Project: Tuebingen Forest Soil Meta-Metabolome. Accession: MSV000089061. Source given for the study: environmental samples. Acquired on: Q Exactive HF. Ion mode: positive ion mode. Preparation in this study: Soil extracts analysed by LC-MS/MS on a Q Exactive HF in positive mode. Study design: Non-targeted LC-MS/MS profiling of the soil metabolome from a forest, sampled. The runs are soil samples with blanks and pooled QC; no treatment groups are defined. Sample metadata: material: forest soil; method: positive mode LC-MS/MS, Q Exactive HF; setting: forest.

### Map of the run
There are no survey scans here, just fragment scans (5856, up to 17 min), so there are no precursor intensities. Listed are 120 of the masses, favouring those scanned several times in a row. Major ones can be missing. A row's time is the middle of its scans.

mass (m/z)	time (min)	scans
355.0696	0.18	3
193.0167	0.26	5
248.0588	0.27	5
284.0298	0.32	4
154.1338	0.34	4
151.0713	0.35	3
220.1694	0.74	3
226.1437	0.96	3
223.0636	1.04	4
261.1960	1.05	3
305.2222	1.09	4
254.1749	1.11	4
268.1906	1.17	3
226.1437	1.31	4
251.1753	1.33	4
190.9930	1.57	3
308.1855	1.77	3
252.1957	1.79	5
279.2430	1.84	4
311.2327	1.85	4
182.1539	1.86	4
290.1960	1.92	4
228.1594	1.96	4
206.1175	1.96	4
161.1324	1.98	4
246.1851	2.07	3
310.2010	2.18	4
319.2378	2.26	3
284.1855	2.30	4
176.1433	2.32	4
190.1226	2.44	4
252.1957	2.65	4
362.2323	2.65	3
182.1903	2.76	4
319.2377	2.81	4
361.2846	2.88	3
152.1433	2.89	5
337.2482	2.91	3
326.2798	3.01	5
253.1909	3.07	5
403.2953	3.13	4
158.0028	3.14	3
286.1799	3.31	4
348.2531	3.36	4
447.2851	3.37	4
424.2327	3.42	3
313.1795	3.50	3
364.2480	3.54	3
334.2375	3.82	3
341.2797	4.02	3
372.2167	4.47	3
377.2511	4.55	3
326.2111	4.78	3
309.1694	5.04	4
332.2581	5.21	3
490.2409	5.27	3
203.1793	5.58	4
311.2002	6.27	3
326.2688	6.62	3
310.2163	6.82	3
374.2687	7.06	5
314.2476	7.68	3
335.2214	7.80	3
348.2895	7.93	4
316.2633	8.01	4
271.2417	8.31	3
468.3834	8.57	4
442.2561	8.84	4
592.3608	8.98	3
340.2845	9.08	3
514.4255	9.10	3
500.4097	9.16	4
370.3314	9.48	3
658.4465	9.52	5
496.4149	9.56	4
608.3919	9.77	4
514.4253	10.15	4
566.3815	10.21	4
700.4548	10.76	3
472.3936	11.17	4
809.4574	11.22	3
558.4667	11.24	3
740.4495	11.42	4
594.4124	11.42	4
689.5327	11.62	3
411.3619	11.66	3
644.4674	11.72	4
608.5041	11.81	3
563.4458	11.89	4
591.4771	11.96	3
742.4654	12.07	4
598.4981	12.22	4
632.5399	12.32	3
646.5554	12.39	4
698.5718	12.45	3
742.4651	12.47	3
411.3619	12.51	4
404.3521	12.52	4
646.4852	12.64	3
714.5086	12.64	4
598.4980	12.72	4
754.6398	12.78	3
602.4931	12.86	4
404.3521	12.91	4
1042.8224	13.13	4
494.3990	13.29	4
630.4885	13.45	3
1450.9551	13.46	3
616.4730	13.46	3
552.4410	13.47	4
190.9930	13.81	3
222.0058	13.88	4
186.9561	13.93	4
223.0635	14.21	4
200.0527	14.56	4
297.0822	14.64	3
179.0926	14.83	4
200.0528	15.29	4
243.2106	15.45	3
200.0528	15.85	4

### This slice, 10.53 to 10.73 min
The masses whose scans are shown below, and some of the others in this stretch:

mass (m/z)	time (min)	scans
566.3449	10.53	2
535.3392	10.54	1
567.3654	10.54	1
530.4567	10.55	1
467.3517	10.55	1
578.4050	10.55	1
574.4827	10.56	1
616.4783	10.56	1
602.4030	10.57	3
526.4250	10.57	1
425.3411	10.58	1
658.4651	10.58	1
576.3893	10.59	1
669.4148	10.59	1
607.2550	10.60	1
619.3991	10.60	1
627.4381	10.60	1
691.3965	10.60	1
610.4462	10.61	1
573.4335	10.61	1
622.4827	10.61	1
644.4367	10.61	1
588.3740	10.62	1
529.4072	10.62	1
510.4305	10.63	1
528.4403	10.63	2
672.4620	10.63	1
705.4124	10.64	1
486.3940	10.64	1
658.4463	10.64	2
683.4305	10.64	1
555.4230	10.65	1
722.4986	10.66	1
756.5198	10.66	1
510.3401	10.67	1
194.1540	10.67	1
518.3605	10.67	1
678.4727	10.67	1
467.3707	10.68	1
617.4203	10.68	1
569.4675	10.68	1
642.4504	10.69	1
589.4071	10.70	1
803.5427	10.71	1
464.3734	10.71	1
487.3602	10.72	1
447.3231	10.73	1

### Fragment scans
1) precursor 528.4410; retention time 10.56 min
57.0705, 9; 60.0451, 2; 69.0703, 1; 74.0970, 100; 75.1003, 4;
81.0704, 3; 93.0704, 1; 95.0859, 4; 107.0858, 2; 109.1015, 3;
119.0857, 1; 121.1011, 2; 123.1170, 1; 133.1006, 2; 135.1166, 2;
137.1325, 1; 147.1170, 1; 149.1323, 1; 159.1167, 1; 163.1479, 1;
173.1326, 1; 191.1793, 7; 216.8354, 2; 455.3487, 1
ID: Ion formula C34H58NO3+; adduct and structure open.
Annotated peaks: 191.1793: C14H23+ | 74.0970: C4H12N+ | 57.0705: C4H9+

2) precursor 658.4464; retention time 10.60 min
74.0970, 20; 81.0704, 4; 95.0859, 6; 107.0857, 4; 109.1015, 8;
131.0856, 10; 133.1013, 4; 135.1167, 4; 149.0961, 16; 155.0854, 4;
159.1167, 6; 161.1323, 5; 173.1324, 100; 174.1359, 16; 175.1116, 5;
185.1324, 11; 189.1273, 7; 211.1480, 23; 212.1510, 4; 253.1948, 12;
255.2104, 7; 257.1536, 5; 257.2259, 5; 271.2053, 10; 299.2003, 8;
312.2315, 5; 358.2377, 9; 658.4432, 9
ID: Formula candidates: C42H60NO5+, score 0.62. If C42H60NO5+: fragment formulas: 358.2377 C22H32NO3+, 299.2003 C20H27O2+, 271.2053 C19H27O+, 257.2259 C19H29+, 257.1536 C17H21O2+, 255.2104 C19H27+, 253.1948 C19H25+, 211.1480 C16H19+, 189.1273 C13H17O+, 175.1116 C12H15O+, 155.0854 C12H11+, 149.0961 C10H13O+, 109.1015 C8H13+, 107.0857 C8H11+, 95.0859 C7H11+, 81.0704 C6H9+, 74.0970 C4H12N+.

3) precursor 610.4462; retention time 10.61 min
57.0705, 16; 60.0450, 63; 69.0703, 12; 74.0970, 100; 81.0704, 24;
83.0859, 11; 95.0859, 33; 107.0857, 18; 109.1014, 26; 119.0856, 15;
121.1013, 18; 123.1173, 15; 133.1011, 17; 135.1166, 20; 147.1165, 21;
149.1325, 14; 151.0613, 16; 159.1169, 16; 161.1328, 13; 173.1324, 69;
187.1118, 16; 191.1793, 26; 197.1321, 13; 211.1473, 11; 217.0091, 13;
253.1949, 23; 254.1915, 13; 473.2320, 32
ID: Tentative composition C38H60NO5+. This scan alone may not settle the call.
Annotated peaks: 254.1915: C18H24N+ | 253.1949: C19H25+ | 197.1321: C15H17+ | 191.1793: C14H23+ | 187.1118: C13H15O+ | 119.0856: C9H11+ | 109.1014: C8H13+ | 107.0857: C8H11+ | 95.0859: C7H11+ | 83.0859: C6H11+ | 81.0704: C6H9+ | 74.0970: C4H12N+ | 69.0703: C5H9+ | 60.0450: C2H6NO+ | 57.0705: C4H9+

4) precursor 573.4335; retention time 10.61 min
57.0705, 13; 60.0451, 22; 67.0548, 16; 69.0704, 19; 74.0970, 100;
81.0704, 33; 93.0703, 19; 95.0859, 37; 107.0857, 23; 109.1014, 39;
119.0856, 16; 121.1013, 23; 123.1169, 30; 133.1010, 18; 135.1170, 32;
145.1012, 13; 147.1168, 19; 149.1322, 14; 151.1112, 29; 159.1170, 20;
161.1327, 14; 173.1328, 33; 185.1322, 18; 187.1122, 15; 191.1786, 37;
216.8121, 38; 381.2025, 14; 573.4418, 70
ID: Low-mass fragments fit 119.0856 C9H11+, 109.1014 C8H13+, 107.0857 C8H11+, 95.0859 C7H11+, 93.0703 C7H9+, 81.0704 C6H9+, 69.0704 C5H9+.

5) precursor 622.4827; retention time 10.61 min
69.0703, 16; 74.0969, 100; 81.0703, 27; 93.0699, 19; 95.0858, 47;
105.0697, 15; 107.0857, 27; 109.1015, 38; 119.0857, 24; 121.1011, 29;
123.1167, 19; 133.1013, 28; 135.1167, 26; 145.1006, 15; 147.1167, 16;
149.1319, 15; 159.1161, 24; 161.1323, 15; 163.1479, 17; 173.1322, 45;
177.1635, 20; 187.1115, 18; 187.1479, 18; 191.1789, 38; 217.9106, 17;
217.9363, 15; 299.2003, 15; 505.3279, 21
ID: Ion formula C40H64NO4+; adduct and structure open. Likely class: Prenol lipids.
Annotated peaks: 299.2003: C20H27O2+ | 191.1789: C14H23+ | 187.1479: C14H19+ | 187.1115: C13H15O+ | 177.1635: C13H21+ | 163.1479: C12H19+ | 119.0857: C9H11+ | 109.1015: C8H13+ | 107.0857: C8H11+ | 105.0697: C8H9+ | 95.0858: C7H11+ | 93.0699: C7H9+ | 81.0703: C6H9+ | 69.0703: C5H9+

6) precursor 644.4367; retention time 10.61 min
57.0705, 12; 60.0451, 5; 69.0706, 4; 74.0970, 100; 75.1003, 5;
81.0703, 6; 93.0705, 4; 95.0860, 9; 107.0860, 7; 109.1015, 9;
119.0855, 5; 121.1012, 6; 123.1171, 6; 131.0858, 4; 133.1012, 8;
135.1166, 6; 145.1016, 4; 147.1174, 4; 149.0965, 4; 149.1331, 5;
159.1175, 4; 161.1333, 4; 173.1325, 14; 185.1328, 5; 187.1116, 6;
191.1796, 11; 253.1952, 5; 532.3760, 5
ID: Low-mass fragments fit 119.0855 C9H11+, 109.1015 C8H13+, 107.0860 C8H11+, 95.0860 C7H11+, 81.0703 C6H9+, 74.0970 C4H12N+.

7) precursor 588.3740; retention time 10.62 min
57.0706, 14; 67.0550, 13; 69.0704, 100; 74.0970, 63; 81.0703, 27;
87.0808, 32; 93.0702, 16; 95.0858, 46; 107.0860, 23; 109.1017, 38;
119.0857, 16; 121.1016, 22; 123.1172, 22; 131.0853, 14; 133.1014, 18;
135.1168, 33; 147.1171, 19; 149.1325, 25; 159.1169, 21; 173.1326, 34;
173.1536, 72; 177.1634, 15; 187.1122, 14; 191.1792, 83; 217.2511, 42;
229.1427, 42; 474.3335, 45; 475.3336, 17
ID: Low-mass fragments fit 173.1536 C10H21O2+, 119.0857 C9H11+, 109.1017 C8H13+, 107.0860 C8H11+, 95.0858 C7H11+, 93.0702 C7H9+, 87.0808 C5H11O+, 81.0703 C6H9+.

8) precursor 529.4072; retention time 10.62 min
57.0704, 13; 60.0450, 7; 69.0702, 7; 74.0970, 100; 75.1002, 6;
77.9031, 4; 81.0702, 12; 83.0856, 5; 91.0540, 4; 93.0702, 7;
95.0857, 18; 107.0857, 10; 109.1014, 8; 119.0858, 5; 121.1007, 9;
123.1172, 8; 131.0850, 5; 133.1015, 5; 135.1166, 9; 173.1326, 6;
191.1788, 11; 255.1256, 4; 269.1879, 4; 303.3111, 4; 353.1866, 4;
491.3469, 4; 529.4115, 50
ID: Low-mass fragments fit 109.1014 C8H13+, 107.0857 C8H11+, 95.0857 C7H11+, 93.0702 C7H9+, 83.0856 C6H11+, 81.0702 C6H9+, 69.0702 C5H9+.

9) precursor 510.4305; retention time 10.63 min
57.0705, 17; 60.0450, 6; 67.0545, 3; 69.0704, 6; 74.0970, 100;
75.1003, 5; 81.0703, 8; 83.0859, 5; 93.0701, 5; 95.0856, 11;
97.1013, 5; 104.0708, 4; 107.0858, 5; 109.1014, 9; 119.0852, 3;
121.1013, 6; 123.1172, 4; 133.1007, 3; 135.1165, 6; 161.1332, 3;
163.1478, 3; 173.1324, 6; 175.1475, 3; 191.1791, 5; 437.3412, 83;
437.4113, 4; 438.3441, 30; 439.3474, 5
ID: Tentative composition C34H56NO2+. Another ion of the same compound would help confirm this.
Annotated peaks: 437.3412: C30H45O2+ | 191.1791: C14H23+ | 109.1014: C8H13+ | 107.0858: C8H11+ | 97.1013: C7H13+ | 95.0856: C7H11+ | 93.0701: C7H9+ | 83.0859: C6H11+ | 81.0703: C6H9+ | 74.0970: C4H12N+ | 69.0704: C5H9+ | 60.0450: C2H6NO+ | 57.0705: C4H9+

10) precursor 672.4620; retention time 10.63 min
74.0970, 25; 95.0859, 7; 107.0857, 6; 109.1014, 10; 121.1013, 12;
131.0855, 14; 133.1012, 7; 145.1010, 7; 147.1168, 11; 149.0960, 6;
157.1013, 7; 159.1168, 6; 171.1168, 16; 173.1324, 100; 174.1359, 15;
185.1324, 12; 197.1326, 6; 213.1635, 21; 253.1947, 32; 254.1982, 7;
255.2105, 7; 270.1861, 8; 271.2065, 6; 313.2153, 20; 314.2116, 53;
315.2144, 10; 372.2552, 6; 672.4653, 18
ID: Low-mass fragments fit 149.0960 C10H13O+, 109.1014 C8H13+, 107.0857 C8H11+, 95.0859 C7H11+. Formula candidates: C35H66N3O7S+, score 0.10.

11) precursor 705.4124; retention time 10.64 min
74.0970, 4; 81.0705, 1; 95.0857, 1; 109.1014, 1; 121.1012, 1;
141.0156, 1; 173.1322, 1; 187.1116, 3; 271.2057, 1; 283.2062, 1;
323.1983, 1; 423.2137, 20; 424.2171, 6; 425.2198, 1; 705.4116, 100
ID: Low-mass fragments fit 74.0970 C4H12N+.

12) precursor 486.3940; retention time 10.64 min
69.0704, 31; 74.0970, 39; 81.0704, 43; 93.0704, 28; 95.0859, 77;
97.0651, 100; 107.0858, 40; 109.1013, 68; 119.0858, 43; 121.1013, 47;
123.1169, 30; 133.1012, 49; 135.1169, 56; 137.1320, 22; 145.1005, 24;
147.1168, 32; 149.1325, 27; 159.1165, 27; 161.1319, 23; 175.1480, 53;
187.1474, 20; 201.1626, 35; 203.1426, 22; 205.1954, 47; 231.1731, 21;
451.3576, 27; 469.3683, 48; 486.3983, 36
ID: Tentative composition C31H52NO3+.
Annotated peaks: 486.3983: precursor | 469.3683: C31H49O3+ | 451.3576: C31H47O2+ | 205.1954: C15H25+ | 203.1426: C14H19O+ | 187.1474: C14H19+ | 175.1480: C13H19+ | 137.1320: C10H17+ | 119.0858: C9H11+ | 109.1013: C8H13+ | 107.0858: C8H11+ | 97.0651: C6H9O+ | 95.0859: C7H11+ | 93.0704: C7H9+ | 81.0704: C6H9+ | 74.0970: C4H12N+ | 69.0704: C5H9+

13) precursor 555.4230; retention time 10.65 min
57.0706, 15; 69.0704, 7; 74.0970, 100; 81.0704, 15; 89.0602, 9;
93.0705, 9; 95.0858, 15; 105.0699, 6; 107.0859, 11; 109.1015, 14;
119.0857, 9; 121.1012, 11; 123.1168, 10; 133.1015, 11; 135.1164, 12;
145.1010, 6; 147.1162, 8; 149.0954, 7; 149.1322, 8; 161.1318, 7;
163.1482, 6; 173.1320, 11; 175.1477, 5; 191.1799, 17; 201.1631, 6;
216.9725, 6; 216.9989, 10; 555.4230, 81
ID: Tentative composition C35H56NO4+. The selected precursor is its M+1 isotope peak.

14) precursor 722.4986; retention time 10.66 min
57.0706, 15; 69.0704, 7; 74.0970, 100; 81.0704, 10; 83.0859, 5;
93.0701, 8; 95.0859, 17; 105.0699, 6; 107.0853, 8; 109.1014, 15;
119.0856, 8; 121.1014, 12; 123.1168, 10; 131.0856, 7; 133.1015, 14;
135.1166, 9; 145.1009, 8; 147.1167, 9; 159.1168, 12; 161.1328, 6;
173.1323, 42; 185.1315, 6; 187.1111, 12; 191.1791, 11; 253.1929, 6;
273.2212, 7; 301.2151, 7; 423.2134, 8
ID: Low-mass fragments fit 119.0856 C9H11+, 109.1014 C8H13+, 107.0853 C8H11+, 105.0699 C8H9+, 95.0859 C7H11+, 93.0701 C7H9+, 83.0859 C6H11+, 69.0704 C5H9+.

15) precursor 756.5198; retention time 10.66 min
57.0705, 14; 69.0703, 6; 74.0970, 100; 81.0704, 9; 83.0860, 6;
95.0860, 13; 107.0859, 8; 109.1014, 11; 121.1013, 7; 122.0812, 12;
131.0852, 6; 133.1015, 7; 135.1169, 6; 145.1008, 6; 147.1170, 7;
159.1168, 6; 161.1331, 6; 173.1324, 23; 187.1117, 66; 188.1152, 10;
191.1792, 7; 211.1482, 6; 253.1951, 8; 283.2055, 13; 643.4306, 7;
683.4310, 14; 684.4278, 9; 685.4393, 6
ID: Low-mass fragments fit 122.0812 C4H12NO3+, 109.1014 C8H13+, 107.0859 C8H11+, 95.0860 C7H11+, 83.0860 C6H11+, 81.0704 C6H9+, 69.0703 C5H9+.

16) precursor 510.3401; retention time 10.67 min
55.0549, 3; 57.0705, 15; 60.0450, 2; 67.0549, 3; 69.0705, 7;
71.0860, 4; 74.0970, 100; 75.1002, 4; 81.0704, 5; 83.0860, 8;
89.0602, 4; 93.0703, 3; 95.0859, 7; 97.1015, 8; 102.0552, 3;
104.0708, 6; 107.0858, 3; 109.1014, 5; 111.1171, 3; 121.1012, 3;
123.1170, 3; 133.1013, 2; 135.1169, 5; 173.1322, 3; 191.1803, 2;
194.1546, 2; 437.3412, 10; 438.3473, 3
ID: Low-mass fragments fit 109.1014 C8H13+, 104.0708 C4H10NO2+, 97.1015 C7H13+, 95.0859 C7H11+, 83.0860 C6H11+, 81.0704 C6H9+, 74.0970 C4H12N+. Formula candidates: C26H49NNaO7+, score 0.10.

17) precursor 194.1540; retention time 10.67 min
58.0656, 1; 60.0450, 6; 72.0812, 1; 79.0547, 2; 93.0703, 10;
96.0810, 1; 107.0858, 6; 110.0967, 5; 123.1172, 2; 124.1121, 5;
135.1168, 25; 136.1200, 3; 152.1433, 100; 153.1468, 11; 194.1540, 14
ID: Ion formula C12H20NO+; adduct and structure open.
Annotated peaks: 194.1540: precursor | 152.1433: C10H18N+ | 124.1121: C8H14N+ | 110.0967: C7H12N+ | 107.0858: C8H11+ | 93.0703: C7H9+ | 60.0450: C2H6NO+

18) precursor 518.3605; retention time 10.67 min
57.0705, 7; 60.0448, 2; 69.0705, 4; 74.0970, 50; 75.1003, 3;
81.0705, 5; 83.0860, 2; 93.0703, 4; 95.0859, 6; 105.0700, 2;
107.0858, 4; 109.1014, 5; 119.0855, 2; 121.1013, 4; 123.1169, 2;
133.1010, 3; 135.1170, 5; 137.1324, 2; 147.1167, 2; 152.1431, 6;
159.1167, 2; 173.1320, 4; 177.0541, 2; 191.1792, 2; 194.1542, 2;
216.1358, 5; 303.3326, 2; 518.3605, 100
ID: Tentative composition C32H49NNaO3+. Another ion of the same compound would help confirm this.
Annotated peaks: 518.3605: precursor | 216.1358: C12H19NNaO+ | 177.0541: C10H9O3+ | 152.1431: C10H18N+ | 119.0855: C9H11+ | 109.1014: C8H13+ | 107.0858: C8H11+ | 105.0700: C8H9+ | 95.0859: C7H11+ | 93.0703: C7H9+ | 81.0705: C6H9+ | 74.0970: C4H12N+ | 69.0705: C5H9+ | 57.0705: C4H9+

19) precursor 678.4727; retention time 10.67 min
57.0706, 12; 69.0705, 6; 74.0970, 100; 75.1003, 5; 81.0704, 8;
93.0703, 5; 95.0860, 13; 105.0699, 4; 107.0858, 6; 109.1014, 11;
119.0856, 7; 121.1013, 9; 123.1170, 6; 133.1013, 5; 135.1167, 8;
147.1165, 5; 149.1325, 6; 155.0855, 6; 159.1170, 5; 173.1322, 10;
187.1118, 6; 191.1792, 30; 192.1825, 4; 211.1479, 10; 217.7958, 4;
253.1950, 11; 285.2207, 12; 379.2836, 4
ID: Low-mass fragments fit 155.0855 C12H11+, 119.0856 C9H11+, 109.1014 C8H13+, 107.0858 C8H11+, 95.0860 C7H11+, 93.0703 C7H9+, 81.0704 C6H9+, 74.0970 C4H12N+.

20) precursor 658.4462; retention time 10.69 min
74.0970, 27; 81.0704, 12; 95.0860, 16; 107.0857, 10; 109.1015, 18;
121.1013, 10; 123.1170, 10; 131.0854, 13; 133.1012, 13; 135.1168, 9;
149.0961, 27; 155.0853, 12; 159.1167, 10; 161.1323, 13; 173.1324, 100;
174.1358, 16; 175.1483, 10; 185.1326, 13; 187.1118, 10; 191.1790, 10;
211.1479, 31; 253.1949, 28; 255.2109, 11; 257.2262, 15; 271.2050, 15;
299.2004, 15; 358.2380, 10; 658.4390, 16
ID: Formula candidates: C42H60NO5+, score 0.62. If C42H60NO5+: peaks explained: 358.2380 C22H32NO3+, 299.2004 C20H27O2+, 271.2050 C19H27O+, 257.2262 C19H29+, 255.2109 C19H27+, 253.1949 C19H25+, 211.1479 C16H19+, 191.1790 C14H23+, 187.1118 C13H15O+, 175.1483 C13H19+, 155.0853 C12H11+, 149.0961 C10H13O+, 109.1015 C8H13+, 107.0857 C8H11+, 95.0860 C7H11+, 81.0704 C6H9+, 74.0970 C4H12N+.

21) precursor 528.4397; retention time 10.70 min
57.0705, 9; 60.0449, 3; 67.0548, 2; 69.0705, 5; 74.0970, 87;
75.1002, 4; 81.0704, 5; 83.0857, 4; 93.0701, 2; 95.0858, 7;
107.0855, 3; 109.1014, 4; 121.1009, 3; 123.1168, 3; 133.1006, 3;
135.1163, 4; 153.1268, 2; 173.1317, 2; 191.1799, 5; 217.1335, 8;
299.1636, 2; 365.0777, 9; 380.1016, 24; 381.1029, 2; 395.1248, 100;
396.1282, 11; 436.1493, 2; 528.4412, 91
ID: Tentative composition C34H58NO3+. This scan alone may not settle the call.

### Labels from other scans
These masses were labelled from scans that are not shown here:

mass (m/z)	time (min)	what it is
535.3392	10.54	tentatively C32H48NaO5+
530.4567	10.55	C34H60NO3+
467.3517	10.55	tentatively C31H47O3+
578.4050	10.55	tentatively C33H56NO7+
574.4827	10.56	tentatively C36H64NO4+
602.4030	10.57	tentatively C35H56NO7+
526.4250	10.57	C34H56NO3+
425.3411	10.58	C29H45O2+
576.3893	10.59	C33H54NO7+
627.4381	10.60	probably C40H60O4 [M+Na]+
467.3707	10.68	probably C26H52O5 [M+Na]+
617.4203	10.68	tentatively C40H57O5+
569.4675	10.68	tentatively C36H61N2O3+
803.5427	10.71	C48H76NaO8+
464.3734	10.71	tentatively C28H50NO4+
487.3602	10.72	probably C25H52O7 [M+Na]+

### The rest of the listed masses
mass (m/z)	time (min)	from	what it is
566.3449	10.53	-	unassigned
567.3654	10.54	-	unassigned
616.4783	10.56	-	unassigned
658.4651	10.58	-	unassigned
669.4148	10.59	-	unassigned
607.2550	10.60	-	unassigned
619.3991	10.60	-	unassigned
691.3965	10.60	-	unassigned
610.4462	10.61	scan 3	tentatively C38H60NO5+
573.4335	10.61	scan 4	unassigned
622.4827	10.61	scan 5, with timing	probably [M+NH4]+ of the molecule that gives 627.4381 (C40H60O4)
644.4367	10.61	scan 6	unassigned
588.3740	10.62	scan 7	unassigned
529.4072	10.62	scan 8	unassigned
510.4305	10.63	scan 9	tentatively C34H56NO2+
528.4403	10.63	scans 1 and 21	C34H58NO3+
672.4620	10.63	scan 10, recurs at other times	unassigned (perhaps background, or a peak's tail)
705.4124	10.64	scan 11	unassigned
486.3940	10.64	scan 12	tentatively C31H52NO3+
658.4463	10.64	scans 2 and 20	unassigned
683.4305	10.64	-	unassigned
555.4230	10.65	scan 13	perhaps an isotope peak of C35H56NO4+
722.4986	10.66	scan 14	unassigned
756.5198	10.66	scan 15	unassigned
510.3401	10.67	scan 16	unassigned
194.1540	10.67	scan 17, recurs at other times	C12H20NO+ (perhaps background, or a peak's tail)
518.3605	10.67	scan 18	tentatively C32H49NNaO3+
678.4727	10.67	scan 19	unassigned
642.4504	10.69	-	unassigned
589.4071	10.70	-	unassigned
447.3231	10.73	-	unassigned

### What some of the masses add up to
- At 10.60 min, 2 masses probably come from one molecule, C40H60O4: 627.4381 [M+Na]+ and 622.4827 [M+NH4]+.